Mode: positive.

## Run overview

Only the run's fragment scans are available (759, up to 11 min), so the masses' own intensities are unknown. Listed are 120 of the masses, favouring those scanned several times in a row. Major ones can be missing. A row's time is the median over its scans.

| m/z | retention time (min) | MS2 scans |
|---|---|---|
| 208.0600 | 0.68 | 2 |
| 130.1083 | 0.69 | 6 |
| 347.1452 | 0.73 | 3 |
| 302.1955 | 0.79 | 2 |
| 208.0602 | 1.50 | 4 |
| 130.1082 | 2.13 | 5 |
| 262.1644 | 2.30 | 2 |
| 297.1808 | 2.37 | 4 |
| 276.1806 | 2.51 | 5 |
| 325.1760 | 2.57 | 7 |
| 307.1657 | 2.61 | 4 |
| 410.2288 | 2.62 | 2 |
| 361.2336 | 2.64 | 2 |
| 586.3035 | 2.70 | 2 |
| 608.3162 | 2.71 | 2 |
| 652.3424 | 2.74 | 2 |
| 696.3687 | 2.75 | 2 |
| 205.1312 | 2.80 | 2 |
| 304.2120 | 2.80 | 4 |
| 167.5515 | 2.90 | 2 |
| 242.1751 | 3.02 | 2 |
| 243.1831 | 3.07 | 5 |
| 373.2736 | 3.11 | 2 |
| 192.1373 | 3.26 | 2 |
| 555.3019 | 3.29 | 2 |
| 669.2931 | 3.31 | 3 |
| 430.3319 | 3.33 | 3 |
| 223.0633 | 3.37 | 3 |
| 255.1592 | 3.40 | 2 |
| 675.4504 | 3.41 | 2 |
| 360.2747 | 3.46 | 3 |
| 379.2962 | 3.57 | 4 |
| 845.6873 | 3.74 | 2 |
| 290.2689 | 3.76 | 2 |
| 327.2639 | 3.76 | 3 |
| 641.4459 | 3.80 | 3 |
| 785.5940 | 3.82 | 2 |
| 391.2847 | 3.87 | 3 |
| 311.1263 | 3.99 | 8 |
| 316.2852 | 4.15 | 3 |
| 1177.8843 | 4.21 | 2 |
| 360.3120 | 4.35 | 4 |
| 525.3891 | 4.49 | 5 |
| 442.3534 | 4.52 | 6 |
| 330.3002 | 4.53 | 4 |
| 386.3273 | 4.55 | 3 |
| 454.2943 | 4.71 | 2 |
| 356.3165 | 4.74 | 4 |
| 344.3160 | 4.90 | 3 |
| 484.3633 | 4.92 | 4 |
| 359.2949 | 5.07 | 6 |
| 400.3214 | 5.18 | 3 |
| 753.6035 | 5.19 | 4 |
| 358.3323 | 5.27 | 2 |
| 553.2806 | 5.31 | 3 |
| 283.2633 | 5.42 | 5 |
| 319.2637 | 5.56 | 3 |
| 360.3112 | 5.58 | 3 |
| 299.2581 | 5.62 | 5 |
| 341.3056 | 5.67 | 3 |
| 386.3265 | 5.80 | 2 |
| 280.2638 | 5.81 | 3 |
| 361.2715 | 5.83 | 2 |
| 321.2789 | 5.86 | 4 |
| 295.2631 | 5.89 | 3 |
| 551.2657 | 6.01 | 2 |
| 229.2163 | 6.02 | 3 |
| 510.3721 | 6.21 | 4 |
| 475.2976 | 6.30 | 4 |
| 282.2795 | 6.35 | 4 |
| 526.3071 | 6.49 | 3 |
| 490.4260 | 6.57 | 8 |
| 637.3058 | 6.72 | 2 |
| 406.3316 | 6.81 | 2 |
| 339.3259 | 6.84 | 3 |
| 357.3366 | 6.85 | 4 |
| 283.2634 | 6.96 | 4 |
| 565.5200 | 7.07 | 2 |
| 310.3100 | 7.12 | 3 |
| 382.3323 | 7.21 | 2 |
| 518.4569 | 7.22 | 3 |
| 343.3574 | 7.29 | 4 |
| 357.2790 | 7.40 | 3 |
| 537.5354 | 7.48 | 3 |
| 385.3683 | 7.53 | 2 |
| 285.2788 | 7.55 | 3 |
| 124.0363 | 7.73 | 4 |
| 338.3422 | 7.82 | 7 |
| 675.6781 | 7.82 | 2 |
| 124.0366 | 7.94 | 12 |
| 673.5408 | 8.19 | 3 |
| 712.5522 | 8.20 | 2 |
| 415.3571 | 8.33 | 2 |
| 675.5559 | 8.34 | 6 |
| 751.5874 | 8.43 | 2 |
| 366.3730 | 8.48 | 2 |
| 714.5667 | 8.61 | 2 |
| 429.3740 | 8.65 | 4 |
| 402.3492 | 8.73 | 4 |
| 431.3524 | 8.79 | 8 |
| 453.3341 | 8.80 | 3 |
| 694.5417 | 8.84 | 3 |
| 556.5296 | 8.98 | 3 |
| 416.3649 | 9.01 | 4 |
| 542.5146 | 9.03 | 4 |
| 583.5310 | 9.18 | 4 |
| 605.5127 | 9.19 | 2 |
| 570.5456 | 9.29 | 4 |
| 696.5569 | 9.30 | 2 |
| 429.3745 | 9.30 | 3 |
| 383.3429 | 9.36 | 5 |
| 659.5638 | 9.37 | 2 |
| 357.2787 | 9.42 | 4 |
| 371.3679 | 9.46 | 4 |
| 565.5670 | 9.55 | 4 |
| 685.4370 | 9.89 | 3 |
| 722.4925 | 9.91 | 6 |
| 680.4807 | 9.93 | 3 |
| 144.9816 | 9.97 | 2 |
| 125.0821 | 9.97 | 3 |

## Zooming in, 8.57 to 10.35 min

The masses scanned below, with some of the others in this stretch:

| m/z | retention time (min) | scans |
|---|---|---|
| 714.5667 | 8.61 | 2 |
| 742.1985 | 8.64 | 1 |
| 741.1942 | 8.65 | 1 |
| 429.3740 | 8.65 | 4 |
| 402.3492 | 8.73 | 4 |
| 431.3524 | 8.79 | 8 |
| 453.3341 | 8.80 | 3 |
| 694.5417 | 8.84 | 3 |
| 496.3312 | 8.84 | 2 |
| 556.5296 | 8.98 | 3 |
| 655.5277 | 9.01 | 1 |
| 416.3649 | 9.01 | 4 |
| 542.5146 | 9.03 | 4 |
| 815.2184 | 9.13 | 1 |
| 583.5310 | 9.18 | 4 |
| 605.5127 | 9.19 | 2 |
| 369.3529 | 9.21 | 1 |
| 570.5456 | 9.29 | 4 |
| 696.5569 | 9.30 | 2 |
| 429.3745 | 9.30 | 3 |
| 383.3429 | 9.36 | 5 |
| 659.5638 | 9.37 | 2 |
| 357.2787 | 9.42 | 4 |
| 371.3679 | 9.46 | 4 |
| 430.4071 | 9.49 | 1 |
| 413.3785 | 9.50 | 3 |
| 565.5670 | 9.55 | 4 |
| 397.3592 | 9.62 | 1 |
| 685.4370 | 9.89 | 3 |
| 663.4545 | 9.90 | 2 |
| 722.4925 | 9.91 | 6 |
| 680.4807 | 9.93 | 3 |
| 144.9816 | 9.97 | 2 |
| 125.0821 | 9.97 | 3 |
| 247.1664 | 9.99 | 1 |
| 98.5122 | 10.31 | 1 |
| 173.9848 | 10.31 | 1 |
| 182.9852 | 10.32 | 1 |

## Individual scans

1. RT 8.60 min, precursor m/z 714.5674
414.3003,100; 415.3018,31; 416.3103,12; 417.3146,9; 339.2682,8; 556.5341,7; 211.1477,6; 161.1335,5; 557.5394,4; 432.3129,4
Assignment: Best ion formula, uncertain: C44H76NO6+. This spectrum alone may not be enough to confirm it. (p = 0.50).
Annotated peaks: 414.3003 C26H40NO3+; 339.2682 C24H35O+; 211.1477 C16H19+

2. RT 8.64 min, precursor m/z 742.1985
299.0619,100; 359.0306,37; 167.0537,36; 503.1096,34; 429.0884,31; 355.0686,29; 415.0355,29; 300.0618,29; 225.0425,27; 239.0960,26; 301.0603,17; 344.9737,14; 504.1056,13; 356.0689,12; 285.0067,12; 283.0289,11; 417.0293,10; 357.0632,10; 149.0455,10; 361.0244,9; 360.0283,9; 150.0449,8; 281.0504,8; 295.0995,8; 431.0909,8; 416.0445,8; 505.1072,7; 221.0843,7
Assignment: Likely siloxane background ion. (p = 0.95)

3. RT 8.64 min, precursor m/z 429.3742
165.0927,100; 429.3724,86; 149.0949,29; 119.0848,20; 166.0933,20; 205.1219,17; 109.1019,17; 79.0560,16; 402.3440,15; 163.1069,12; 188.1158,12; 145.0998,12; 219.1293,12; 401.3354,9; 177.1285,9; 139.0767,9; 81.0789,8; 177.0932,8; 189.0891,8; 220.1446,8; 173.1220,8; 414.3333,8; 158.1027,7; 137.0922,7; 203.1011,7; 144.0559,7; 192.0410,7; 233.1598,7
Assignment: Best ion formula, uncertain: C29H49O2+.

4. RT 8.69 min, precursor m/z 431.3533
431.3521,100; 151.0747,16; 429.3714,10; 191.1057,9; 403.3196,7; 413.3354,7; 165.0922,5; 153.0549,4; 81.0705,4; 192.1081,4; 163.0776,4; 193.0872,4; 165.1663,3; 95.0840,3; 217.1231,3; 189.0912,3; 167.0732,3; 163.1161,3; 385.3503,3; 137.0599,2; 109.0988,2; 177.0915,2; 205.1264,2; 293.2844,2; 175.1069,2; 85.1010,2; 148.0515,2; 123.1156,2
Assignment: Best ion formula, uncertain: C28H47O3+.

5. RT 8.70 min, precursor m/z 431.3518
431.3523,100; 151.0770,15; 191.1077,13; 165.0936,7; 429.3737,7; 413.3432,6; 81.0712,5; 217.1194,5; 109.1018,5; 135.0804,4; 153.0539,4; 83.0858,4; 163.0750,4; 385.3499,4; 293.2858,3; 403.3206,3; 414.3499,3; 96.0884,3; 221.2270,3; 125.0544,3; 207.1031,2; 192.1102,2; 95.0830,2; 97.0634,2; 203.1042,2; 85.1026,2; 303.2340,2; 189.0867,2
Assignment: Best ion formula, uncertain: C28H47O3+.

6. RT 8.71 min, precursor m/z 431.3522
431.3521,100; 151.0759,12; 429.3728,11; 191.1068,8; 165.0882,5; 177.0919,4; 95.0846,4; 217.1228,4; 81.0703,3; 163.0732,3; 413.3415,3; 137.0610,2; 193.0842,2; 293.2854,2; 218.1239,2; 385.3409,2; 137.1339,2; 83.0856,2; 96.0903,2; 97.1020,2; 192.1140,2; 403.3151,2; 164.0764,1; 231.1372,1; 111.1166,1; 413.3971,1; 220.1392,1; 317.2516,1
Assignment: Ion formula C28H47O3+; adduct and structure open.

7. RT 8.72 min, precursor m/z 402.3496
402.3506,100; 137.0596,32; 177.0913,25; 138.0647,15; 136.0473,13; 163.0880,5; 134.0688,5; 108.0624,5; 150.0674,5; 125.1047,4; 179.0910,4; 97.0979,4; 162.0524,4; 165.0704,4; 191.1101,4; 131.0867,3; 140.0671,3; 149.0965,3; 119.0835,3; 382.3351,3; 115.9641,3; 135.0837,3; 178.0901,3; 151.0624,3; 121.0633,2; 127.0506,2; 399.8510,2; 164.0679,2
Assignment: By mass alone: 165.0704 C13H9+, 149.0965 C10H13O+. No confident formula. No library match.

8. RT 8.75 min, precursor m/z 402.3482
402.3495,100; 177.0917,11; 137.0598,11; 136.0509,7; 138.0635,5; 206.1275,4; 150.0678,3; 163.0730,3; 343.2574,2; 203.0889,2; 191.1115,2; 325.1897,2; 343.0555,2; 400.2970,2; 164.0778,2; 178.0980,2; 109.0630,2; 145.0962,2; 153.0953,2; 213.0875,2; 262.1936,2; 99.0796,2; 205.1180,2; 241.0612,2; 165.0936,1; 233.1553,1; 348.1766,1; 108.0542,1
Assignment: By mass alone: 145.0962 C6H13N2O2+. No confident formula. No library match.

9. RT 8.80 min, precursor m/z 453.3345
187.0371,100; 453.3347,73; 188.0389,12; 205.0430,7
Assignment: Best ion formula, uncertain: C28H46NaO3+. (p = 0.58).
Annotated peaks: 453.3347 precursor; 187.0371 C9H8NaO3+
Chance of each structure for C28H46O3 [M+Na]+: Cc1c(O)cc2c(c1C=O)OC(C)(CCCC(C)CCCC(C)CCCC(C)C)CC2: 0.11; Cc1cc(O)c(C=O)c2c1OC(C)(CCCC(C)CCCC(C)CCCC(C)C)CC2: 0.10; CC(=O)c1c(O)ccc2c1OC(C)(CCCC(C)CCCC(C)CCCC(C)C)CC2: 0.06; CC(=O)c1cc2c(cc1O)OC(C)(CCCC(C)CCCC(C)CCCC(C)C)CC2: 0.04; other: 0.69

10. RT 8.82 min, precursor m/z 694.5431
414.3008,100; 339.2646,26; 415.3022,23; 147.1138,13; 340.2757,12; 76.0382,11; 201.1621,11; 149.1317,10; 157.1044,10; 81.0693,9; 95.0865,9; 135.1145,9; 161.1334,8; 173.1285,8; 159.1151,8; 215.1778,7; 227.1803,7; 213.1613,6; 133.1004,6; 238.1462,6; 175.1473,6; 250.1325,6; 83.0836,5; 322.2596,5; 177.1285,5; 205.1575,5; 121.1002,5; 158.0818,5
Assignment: By mass alone: 149.1317 C11H17+, 133.1004 C10H13+, 81.0693 C6H9+. No confident formula. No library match.

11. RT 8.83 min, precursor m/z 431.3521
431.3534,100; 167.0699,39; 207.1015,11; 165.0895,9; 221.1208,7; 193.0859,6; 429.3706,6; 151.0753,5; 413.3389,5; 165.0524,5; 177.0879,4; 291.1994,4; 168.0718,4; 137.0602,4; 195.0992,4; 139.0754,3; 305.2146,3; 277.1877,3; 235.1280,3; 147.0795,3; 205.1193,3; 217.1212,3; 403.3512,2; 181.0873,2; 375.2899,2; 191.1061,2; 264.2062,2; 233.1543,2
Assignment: Best ion formula, uncertain: C28H47O3+. A better scan would help confirm this. (p = 0.82).
Annotated peaks: 431.3534 precursor; 413.3389 C28H45O2+ (loss of H2O); 375.2899 C24H39O3+ (loss of C4H8); 233.1543 C15H21O2+ (loss of C13H26O); 217.1212 C14H17O2+; 207.1015 C12H15O3+; 193.0859 C11H13O3+; 191.1061 C12H15O2+; 167.0699 C9H11O3+; 151.0753 C9H11O2+; 147.0795 C10H11O+; 139.0754 C8H11O2+; 137.0602 C8H9O2+

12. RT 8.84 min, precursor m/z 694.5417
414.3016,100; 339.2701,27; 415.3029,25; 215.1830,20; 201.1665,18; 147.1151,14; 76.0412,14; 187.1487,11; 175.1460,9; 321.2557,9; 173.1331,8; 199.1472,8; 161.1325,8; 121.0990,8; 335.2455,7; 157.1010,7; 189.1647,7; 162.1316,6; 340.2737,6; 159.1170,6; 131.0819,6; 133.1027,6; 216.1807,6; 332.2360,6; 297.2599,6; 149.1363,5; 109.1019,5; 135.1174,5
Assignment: By mass alone: 173.1331 C13H17+, 161.1325 C12H17+, 159.1170 C12H15+, 157.1010 C12H13+, 135.1174 C10H15+, 109.1019 C8H13+. No confident formula. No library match.

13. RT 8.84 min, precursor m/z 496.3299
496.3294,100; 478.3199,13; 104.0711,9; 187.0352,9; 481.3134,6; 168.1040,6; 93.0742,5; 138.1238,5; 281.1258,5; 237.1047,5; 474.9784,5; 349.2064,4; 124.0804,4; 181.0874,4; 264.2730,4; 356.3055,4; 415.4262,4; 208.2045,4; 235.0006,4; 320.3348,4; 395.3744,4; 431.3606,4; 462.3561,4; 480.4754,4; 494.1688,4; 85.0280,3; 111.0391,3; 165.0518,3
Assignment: Precursor loses H2O to 478.3199. By mass alone: 104.0711 C4H10NO2+, 85.0280 C4H5O2+. No confident formula. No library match.

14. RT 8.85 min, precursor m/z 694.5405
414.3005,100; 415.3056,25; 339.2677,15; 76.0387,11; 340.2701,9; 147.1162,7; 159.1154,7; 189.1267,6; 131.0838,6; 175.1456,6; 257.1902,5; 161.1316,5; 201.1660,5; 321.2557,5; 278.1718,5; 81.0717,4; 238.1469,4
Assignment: By mass alone: 161.1316 C12H17+, 147.1162 C11H15+, 76.0387 C2H6NO2+. No confident formula. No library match.

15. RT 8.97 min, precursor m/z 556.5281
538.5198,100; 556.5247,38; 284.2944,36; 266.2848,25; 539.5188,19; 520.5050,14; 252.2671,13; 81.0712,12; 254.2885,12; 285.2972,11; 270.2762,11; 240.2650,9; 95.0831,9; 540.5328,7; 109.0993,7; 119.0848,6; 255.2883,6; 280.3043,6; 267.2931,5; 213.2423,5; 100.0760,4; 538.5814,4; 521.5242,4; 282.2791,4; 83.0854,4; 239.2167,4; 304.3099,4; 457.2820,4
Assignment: Probably Cer 34:0;O3, C34H69NO4, as [M+H]+. (p = 0.82).
Annotated peaks: 556.5247 precursor; 538.5198 C34H68NO3+ (loss of H2O); 284.2944 C18H38NO+; 282.2791 C18H36NO+; 266.2848 C18H36N+; 252.2671 C17H34N+; 119.0848 C9H11+; 100.0760 C5H10NO+; 83.0854 C6H11+

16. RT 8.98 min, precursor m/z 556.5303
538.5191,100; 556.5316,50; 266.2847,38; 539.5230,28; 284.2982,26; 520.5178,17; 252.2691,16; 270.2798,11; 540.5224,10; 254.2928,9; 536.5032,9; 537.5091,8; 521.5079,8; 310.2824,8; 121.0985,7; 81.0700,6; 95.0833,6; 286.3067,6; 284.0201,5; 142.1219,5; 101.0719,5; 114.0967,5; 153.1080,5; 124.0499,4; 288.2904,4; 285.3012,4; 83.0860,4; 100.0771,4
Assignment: Tentatively the lipid Cer 34:0;O3 (C34H69NO4, [M+H]+). (p = 0.58).
Annotated peaks: 556.5316 precursor; 538.5191 C34H68NO3+ (loss of H2O); 288.2904 C17H38NO2+; 270.2798 C17H36NO+; 266.2847 C18H36N+; 252.2691 C17H34N+; 142.1219 C8H16NO+; 83.0860 C6H11+; 81.0700 C6H9+

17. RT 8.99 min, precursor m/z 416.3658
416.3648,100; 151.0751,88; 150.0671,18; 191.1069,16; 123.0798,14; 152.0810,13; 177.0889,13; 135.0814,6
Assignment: Tentative formulas, best first: C24H51NO2P+ 0.13. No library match.

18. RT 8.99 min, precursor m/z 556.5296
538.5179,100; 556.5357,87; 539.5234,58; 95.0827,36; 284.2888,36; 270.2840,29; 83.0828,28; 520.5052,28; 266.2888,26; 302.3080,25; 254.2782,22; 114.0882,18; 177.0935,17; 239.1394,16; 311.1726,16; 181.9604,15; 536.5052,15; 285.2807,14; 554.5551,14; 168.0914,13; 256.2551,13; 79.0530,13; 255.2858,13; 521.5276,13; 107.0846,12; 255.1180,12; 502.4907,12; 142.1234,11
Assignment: Precursor loses H2O to 538.5179. By mass alone: 107.0846 C8H11+. No confident formula. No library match.

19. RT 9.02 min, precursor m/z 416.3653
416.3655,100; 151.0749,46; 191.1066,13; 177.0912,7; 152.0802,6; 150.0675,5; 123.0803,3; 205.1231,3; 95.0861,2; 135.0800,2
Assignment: By mass alone: 123.0803 C8H11O+. Tentative formulas, best first: C24H51NO2P+ 0.10. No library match.

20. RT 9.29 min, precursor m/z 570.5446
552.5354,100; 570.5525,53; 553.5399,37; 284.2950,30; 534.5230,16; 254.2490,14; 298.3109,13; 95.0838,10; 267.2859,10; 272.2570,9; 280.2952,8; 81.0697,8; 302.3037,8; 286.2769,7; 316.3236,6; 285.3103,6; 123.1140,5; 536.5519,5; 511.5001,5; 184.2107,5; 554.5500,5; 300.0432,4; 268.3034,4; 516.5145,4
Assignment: Precursor loses 2 H2O to 534.5230. Tentative formulas, best first: C35H72NO4+ 0.96. Top candidate: [M+H]+ of C35H71NO4. Assuming C35H72NO4+: fragment formulas: 552.5354 C35H70NO3+, 534.5230 C35H68NO2+, 516.5145 C35H66NO+, 302.3037 C18H40NO2+, 298.3109 C19H40NO+, 284.2950 C18H38NO+, 272.2570 C16H34NO2+, 81.0697 C6H9+. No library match.

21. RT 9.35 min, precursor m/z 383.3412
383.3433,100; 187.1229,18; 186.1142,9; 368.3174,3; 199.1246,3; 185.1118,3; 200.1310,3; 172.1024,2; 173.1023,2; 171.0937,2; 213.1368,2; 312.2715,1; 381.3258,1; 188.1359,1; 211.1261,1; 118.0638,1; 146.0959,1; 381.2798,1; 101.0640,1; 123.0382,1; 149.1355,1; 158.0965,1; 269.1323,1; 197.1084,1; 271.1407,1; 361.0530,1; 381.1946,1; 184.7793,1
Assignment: Best ion formula, uncertain: C26H43N2+. (p = 0.59).
Annotated peaks: 383.3433 precursor; 368.3174 C25H40N2+•; 200.1310 C13H16N2+•; 187.1229 C12H15N2+ (loss of C14H28); 186.1142 C12H14N2+•; 158.0965 C11H12N+; 146.0959 C10H12N+

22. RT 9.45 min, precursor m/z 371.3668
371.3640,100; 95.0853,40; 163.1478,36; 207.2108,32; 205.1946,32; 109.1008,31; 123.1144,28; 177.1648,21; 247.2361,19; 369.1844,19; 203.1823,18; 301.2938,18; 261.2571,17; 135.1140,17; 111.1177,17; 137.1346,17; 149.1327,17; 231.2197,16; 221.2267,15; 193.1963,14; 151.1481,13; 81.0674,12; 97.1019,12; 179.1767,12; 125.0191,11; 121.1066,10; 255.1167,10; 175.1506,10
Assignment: By mass alone: 163.1478 C12H19+, 151.1481 C11H19+, 149.1327 C11H17+, 109.1008 C8H13+, 97.1019 C7H13+, 95.0853 C7H11+. Tentative formulas, best first: C27H47+ 0.25. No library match.

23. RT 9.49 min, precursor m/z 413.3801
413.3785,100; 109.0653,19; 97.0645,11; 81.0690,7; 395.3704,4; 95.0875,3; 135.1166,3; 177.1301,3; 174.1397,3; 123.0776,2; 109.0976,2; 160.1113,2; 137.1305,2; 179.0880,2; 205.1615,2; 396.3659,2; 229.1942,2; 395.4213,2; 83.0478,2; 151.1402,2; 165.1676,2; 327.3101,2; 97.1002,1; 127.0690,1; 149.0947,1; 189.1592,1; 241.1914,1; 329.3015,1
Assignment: Tentative formulas, best first: C29H49O+ 0.63. Assuming C29H49O+: fragment formulas: 229.1942 C17H25+, 135.1166 C10H15+, 109.0653 C7H9O+, 97.1002 C7H13+, 97.0645 C6H9O+, 81.0690 C6H9+. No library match.

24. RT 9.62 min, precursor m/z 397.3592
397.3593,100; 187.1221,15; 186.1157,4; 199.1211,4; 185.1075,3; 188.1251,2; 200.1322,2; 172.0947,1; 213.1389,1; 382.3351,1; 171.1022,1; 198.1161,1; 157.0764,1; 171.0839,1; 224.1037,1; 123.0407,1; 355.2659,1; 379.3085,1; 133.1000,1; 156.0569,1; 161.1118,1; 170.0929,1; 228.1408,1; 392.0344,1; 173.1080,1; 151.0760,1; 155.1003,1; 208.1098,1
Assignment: By mass alone: 171.1022 C9H15O3+. Tentative formulas, best first: C27H45N2+ 0.16. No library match.

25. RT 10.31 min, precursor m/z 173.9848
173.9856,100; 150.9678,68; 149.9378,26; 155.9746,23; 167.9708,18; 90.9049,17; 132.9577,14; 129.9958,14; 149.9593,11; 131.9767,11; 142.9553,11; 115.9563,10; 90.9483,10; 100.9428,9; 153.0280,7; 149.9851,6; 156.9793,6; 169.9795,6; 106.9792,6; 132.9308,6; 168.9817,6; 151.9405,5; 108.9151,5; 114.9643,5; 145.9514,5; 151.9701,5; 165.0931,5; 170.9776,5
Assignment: Likely inorganic or metal-containing ion. (p = 0.65)

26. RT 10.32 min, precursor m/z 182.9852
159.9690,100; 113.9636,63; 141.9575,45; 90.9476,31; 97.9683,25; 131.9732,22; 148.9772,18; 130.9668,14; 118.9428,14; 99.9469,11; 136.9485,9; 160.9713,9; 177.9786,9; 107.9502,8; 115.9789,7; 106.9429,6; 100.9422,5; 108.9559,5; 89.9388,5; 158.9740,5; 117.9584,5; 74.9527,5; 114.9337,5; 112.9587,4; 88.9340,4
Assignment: Likely inorganic or metal-containing ion. (p = 0.80)

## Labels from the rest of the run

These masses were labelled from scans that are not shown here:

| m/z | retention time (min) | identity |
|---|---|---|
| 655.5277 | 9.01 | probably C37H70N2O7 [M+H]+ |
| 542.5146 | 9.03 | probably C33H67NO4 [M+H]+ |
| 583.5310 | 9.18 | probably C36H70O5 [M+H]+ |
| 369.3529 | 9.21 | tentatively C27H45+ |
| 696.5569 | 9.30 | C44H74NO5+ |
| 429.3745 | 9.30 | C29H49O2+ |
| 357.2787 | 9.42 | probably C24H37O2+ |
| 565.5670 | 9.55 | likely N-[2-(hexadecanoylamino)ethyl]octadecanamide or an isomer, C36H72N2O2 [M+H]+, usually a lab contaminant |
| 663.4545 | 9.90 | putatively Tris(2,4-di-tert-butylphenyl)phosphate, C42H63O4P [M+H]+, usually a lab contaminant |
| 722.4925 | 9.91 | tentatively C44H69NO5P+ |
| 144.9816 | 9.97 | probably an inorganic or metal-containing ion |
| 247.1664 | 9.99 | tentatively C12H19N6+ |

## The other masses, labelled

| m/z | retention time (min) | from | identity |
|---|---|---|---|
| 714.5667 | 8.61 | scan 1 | tentatively C44H76NO6+ |
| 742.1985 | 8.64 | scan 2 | probably a siloxane background ion |
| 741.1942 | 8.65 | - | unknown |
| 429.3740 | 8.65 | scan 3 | tentatively C29H49O2+ |
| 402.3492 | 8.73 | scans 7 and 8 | unknown |
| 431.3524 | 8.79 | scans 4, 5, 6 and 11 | tentatively C28H47O3+ |
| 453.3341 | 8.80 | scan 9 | tentatively C28H46NaO3+ |
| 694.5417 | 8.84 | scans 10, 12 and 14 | unknown |
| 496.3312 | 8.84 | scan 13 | unknown |
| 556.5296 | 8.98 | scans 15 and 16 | likely Cer 34:0;O3, C34H69NO4 [M+H]+ |
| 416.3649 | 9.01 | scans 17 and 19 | unknown |
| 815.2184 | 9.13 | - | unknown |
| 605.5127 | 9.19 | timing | probably [M+Na]+ of the molecule that gives 583.5310 (C36H70O5) |
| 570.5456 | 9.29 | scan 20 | unknown |
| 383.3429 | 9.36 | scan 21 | tentatively C26H43N2+ |
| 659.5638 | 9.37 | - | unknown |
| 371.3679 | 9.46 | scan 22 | unknown |
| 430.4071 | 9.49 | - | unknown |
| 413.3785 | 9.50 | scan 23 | unknown |
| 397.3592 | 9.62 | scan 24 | unknown |
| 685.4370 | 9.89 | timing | probably [M+Na]+ of the molecule that gives 663.4545 (putatively Tris(2,4-di-tert-butylphenyl)phosphate), usually a lab contaminant |
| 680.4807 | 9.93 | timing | probably [M+NH4]+ of the molecule that gives 663.4545 (putatively Tris(2,4-di-tert-butylphenyl)phosphate), usually a lab contaminant |
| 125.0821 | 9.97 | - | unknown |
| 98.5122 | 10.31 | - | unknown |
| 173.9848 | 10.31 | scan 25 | probably an inorganic or metal-containing ion |
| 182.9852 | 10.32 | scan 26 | probably an inorganic or metal-containing ion |

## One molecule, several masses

- At 9.18 min, 2 masses probably come from one molecule, C36H70O5: 583.5310 [M+H]+ and 605.5127 [M+Na]+.
- At 9.90 min, 3 masses probably come from one molecule, putatively Tris(2,4-di-tert-butylphenyl)phosphate (C42H63O4P), usually a lab contaminant: 663.4545 [M+H]+, 685.4370 [M+Na]+ and 680.4807 [M+NH4]+.